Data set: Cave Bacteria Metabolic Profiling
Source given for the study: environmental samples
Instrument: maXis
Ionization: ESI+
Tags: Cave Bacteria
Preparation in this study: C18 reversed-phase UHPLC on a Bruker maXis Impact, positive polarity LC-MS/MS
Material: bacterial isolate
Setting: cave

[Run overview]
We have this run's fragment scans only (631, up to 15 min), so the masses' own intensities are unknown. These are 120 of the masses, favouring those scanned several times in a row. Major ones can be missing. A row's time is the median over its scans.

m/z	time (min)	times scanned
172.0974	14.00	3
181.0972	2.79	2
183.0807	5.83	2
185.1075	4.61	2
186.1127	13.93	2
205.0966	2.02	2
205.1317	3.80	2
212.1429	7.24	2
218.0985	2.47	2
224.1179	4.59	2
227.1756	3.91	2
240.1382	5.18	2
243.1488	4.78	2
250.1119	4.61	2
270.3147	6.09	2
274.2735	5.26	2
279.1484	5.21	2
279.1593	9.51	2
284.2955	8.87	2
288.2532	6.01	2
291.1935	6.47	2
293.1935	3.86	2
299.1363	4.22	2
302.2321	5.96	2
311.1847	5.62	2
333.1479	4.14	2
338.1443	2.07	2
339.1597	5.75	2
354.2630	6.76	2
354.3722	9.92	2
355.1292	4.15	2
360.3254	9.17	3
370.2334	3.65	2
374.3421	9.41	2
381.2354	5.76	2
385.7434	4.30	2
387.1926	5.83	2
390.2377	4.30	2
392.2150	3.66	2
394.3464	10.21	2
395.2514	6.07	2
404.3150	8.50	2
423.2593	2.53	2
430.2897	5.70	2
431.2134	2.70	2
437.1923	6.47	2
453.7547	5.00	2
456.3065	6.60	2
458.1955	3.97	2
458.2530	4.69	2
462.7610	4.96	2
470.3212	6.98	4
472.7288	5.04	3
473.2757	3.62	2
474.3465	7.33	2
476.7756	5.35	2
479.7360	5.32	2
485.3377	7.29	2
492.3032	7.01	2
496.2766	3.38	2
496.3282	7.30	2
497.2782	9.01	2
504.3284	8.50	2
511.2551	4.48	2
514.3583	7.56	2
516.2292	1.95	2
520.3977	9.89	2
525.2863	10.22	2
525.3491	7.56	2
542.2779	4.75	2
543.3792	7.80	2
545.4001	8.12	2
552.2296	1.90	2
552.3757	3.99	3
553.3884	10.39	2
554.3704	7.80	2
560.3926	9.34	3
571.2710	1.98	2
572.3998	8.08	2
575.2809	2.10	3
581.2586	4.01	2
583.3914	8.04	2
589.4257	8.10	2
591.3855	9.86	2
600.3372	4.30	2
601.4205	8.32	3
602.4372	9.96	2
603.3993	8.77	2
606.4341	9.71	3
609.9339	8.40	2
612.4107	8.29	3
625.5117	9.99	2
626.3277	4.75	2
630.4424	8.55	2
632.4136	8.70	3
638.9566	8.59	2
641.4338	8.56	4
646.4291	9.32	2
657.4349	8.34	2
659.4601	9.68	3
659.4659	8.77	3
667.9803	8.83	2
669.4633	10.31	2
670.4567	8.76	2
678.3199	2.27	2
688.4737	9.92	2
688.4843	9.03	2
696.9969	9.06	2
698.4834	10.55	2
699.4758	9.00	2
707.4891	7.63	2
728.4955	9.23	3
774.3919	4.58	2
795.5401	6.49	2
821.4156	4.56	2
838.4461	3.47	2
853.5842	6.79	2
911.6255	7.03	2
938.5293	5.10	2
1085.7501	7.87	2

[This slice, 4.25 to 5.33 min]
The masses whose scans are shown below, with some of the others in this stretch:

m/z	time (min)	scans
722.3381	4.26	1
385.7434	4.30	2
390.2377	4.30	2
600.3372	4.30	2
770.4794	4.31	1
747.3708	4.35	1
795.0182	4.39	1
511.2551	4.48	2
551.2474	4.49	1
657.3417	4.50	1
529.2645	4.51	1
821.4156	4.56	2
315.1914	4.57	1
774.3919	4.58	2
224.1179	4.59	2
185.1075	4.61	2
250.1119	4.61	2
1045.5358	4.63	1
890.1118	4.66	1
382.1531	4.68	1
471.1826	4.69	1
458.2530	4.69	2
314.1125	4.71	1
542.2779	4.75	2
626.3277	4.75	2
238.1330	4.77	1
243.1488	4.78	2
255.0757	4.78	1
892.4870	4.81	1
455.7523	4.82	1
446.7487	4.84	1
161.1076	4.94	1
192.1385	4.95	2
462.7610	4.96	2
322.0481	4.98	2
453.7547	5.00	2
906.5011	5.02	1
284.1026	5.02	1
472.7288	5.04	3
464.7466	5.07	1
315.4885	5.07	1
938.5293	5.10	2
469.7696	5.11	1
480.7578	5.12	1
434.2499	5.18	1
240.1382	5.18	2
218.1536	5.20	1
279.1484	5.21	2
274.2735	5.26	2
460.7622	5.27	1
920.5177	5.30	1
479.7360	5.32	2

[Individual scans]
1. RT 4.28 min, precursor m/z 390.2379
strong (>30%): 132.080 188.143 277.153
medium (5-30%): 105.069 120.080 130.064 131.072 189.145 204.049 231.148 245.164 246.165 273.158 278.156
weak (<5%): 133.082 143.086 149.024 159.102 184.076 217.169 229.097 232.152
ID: Tentative composition C21H32N3O4+.

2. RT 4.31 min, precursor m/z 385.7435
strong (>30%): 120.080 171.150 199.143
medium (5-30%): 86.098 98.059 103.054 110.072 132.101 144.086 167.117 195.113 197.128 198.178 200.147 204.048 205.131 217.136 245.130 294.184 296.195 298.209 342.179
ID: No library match. No formula scored well. Small ions: 86.098 C5H12N+.

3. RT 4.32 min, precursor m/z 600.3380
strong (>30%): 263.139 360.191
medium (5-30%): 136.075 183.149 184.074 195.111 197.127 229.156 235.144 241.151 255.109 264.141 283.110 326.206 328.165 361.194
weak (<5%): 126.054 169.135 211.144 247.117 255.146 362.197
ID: Ion C31H46N5O7+, likely [M+H]+ of C31H45N5O7; structure open. Class: Polypeptides.

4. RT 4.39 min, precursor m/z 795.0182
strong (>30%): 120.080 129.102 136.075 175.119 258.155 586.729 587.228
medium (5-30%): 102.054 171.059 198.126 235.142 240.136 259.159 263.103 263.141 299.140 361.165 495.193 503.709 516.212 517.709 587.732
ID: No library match. No formula scored well. Small ions: 102.054 C4H8NO2+.

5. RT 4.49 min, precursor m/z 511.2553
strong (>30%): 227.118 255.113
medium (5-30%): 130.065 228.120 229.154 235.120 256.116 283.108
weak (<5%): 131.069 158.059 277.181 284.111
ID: Ion C27H35N4O6+, likely [M+H]+ of C27H34N4O6; structure open.

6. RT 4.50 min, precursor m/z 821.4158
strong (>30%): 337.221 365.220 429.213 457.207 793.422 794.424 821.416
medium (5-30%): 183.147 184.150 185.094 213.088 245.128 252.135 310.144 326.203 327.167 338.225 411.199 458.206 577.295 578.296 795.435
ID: Ion C41H57N8O10+, likely [M+H]+ of C41H56N8O10; structure open.

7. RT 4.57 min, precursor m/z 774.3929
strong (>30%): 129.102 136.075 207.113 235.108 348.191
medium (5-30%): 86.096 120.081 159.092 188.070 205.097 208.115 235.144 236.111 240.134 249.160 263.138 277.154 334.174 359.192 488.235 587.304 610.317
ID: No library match. No formula scored well. Small ions: 86.096 C5H12N+.

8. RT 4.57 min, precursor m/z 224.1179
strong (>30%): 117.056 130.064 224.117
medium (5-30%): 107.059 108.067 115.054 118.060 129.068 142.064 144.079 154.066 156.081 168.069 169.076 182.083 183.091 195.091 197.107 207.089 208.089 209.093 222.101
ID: Ion formula C14H14N3+; adduct and structure open.

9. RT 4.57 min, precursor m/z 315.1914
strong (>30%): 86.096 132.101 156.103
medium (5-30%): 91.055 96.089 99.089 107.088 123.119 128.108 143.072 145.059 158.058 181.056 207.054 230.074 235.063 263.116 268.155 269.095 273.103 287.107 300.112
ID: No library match. Tentative formulas, best first: C15H27N2O5+ 0.09. Small ions: 145.059 C5H9N2O3+, 86.096 C5H12N+. Possible markers: 86.096 (leucine or isoleucine immonium).

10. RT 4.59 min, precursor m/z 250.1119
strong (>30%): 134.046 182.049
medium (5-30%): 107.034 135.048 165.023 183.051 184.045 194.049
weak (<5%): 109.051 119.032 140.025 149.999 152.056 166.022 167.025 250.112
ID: Ion C11H16N5S+, likely [M+H]+ of C11H15N5S; structure open.
Candidates for C11H15N5S [M+H]+, with the chance of each: 0.34 N-(3-methylbut-2-enyl)-2-methylsulfanyl-7H-purin-6-amine, CSc1nc(NCC=C(C)C)c2[nH]cnc2n1 | 0.66 not listed

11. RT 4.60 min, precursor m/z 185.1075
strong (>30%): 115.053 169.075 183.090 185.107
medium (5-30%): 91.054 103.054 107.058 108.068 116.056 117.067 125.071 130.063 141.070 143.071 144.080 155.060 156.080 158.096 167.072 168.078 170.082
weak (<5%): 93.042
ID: Ion C12H13N2+, likely [M+H]+ of C12H12N2; structure open.
Candidates for C12H12N2 [M+H]+, with the chance of each: 0.20 2-benzyl-5-methylpyrazine, Cc1cnc(Cc2ccccc2)cn1 | 0.16 2-benzyl-3-methylpyrazine, Cc1nccnc1Cc1ccccc1 | 0.03 2-benzyl-6-methylpyrazine, Cc1cncc(Cc2ccccc2)n1 | 0.61 not listed

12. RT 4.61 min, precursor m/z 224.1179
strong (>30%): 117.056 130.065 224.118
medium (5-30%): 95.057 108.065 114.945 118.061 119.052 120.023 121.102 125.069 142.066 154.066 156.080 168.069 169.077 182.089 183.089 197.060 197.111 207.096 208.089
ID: Tentative composition C14H14N3+.

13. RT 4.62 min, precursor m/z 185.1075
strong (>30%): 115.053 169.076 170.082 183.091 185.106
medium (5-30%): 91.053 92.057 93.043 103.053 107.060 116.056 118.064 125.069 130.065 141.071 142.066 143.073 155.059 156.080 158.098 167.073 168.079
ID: Ion C12H13N2+, likely [M+H]+ of C12H12N2; structure open.
Candidates for C12H12N2 [M+H]+, with the chance of each: 0.20 2-benzyl-5-methylpyrazine, Cc1cnc(Cc2ccccc2)cn1 | 0.16 2-benzyl-3-methylpyrazine, Cc1nccnc1Cc1ccccc1 | 0.03 2-benzyl-6-methylpyrazine, Cc1cncc(Cc2ccccc2)n1 | 0.61 not listed

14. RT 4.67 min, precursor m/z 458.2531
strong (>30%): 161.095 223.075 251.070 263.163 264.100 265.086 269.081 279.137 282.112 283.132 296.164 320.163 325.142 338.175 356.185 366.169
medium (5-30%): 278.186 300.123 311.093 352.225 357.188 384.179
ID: Ion C26H36NO6+, likely [M+H]+ of C26H35NO6; structure open.

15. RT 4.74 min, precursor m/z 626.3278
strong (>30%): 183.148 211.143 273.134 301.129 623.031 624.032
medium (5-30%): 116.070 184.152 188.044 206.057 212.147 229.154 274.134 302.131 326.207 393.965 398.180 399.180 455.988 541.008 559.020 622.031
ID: Ion C31H44N7O7+, likely [M+H]+ of C31H43N7O7; structure open.

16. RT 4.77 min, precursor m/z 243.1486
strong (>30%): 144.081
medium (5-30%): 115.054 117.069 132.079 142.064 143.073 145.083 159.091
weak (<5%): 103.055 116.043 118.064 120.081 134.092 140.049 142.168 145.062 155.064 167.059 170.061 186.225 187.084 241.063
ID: Ion C15H19N2O+, likely [M+H]+ of C15H18N2O; structure open. Class: Indoles and derivatives.
Candidates for C15H18N2O [M+H]+, with the chance of each: 0.29 N-[2-(1H-indol-3-yl)ethyl]pent-4-enamide, C=CCCC(=O)NCCc1c[nH]c2ccccc12 | 0.07 2-cyclopropyl-N-[2-(1H-indol-3-yl)ethyl]acetamide, O=C(CC1CC1)NCCc1c[nH]c2ccccc12 | 0.04 CCC=CC(=O)NCCc1c[nH]c2ccccc12 (in silico) | 0.04 N-[2-(1H-indol-3-yl)ethyl]cyclobutanecarboxamide, O=C(NCCc1c[nH]c2ccccc12)C1CCC1 | 0.56 not listed

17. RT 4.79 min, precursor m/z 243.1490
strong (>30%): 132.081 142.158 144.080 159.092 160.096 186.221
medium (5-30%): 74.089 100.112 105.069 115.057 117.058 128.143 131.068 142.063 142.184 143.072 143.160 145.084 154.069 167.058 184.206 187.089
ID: Ion C15H19N2O+, likely [M+H]+ of C15H18N2O; structure open.

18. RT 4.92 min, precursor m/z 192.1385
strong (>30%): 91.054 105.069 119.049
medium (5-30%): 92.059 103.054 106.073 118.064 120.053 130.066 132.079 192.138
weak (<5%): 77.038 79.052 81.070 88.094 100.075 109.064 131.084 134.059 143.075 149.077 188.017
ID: Tentatively DEET, CCN(CC)C(=O)c1cccc(C)c1 or a related isomer (C12H17NO, [M+H]+). Class: Benzene and substituted derivatives.
Candidates for C12H17NO [M+H]+, with the chance of each: 0.49 DEET, CCN(CC)C(=O)c1cccc(C)c1 | 0.04 N,N-diethyl-2-methylbenzamide, CCN(CC)C(=O)c1ccccc1C | 0.47 not listed

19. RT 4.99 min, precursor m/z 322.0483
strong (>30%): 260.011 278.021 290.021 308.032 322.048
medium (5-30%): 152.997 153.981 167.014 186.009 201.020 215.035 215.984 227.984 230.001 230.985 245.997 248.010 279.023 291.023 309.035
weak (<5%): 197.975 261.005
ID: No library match. Tentative formulas, best first: C13H12N3O5S+ 0.54. Top candidate: [M+H]+ of C13H11N3O5S. Mass differences fit CH4O to 290.021.

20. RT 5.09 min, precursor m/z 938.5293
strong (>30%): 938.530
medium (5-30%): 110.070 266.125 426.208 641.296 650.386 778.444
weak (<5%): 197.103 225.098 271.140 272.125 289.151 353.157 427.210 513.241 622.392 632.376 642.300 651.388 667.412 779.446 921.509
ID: Ion C42H72N11O13+, likely [M+H]+ of C42H71N11O13; structure open.
Candidates for C42H71N11O13 [M+H]+, with the chance of each: 0.10 CCCCCCCCCCCCCC(=O)NC(CO)C(=O)NCC(=O)NC(C)C(=O)NC(CO)C(=O)NC(Cc1cnc[nH]1)C(=O)NC(CCC(N)=O)C(=O)NC(CCC(N)=O)C(=O)OC (in silico) | 0.90 not listed

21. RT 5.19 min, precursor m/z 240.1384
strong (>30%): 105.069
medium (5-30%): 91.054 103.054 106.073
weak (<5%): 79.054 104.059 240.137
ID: Ion C14H19NNaO+, likely [M+Na]+ of C14H19NO; structure open. Another ion of the same compound would help confirm this.

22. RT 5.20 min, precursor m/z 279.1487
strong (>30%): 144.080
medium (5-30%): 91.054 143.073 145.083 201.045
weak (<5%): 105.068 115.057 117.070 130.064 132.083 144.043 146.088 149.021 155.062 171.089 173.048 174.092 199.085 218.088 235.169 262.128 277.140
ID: Likely N-[2-(1H-indol-3-yl)ethyl]-2-phenylacetamide, O=C(Cc1ccccc1)NCCc1c[nH]c2ccccc12 (C18H18N2O, [M+H]+).
Candidates for C18H18N2O [M+H]+, with the chance of each: 0.71 N-[2-(1H-indol-3-yl)ethyl]-2-phenylacetamide, O=C(Cc1ccccc1)NCCc1c[nH]c2ccccc12 | 0.29 not listed

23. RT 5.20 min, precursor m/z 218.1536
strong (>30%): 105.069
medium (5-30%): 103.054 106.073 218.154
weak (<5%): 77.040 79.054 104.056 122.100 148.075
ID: Ion formula C14H20NO+; adduct and structure open.

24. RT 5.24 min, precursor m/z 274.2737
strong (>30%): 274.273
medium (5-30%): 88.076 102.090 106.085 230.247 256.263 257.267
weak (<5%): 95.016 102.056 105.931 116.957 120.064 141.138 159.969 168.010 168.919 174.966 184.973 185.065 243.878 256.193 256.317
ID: Tentative composition C16H36NO2+.

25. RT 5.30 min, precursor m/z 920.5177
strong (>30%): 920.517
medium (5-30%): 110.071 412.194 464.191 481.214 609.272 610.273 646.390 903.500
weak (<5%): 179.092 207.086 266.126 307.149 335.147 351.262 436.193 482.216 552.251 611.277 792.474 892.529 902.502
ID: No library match. No formula scored well. Mass differences fit H2O to 902.502, CO to 892.529.

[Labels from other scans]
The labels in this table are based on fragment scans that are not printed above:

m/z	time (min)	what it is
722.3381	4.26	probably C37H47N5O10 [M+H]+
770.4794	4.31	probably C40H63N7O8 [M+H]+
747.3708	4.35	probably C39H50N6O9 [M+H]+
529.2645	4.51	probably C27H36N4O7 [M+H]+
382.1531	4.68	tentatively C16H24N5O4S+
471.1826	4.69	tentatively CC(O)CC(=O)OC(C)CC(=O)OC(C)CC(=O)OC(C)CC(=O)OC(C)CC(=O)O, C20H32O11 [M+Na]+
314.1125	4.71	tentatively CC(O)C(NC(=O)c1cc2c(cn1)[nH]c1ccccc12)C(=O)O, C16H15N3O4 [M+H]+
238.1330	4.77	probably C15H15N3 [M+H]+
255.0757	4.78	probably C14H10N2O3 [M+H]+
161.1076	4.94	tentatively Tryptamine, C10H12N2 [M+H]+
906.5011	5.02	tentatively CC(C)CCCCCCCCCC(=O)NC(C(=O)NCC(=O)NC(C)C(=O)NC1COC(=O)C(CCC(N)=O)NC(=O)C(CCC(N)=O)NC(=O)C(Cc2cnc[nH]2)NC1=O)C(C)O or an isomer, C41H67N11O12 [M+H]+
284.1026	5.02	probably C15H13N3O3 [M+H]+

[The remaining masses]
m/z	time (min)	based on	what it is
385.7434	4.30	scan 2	unassigned
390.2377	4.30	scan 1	tentatively C21H32N3O4+
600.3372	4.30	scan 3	probably C31H45N5O7 [M+H]+
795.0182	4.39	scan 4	unassigned
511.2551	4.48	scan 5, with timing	probably [M+H-H2O]+ of the molecule that gives 529.2645 (C27H36N4O7)
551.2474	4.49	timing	probably [M+Na]+ of the molecule that gives 529.2645 (C27H36N4O7)
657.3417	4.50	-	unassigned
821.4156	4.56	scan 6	probably C41H56N8O10 [M+H]+
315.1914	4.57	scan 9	unassigned
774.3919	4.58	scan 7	unassigned
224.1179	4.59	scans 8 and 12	C14H14N3+
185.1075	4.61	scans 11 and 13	probably C12H12N2 [M+H]+
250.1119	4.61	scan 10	probably C11H15N5S [M+H]+
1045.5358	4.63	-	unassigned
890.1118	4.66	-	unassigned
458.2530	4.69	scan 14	probably C26H35NO6 [M+H]+
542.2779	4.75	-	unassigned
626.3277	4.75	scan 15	probably C31H43N7O7 [M+H]+
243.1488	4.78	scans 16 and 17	probably C15H18N2O [M+H]+
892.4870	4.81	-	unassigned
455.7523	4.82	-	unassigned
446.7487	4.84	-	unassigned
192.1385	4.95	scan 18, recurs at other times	tentatively DEET or an isomer, C12H17NO [M+H]+ (perhaps background, or a peak's tail)
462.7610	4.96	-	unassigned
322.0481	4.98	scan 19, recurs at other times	unassigned (perhaps background, or a peak's tail)
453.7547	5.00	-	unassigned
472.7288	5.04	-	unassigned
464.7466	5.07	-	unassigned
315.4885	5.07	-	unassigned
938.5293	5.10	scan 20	probably C42H71N11O13 [M+H]+
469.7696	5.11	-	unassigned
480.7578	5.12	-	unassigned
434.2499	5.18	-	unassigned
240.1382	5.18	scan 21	probably C14H19NO [M+Na]+
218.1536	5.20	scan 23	C14H20NO+
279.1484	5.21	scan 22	likely N-[2-(1H-indol-3-yl)ethyl]-2-phenylacetamide, C18H18N2O [M+H]+
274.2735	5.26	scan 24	tentatively C16H36NO2+
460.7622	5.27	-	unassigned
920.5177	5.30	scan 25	unassigned
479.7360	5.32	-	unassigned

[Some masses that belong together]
- At 4.51 min, 3 masses probably come from one molecule, C27H36N4O7: 529.2645 [M+H]+, 551.2474 [M+Na]+ and 511.2551 [M+H-H2O]+.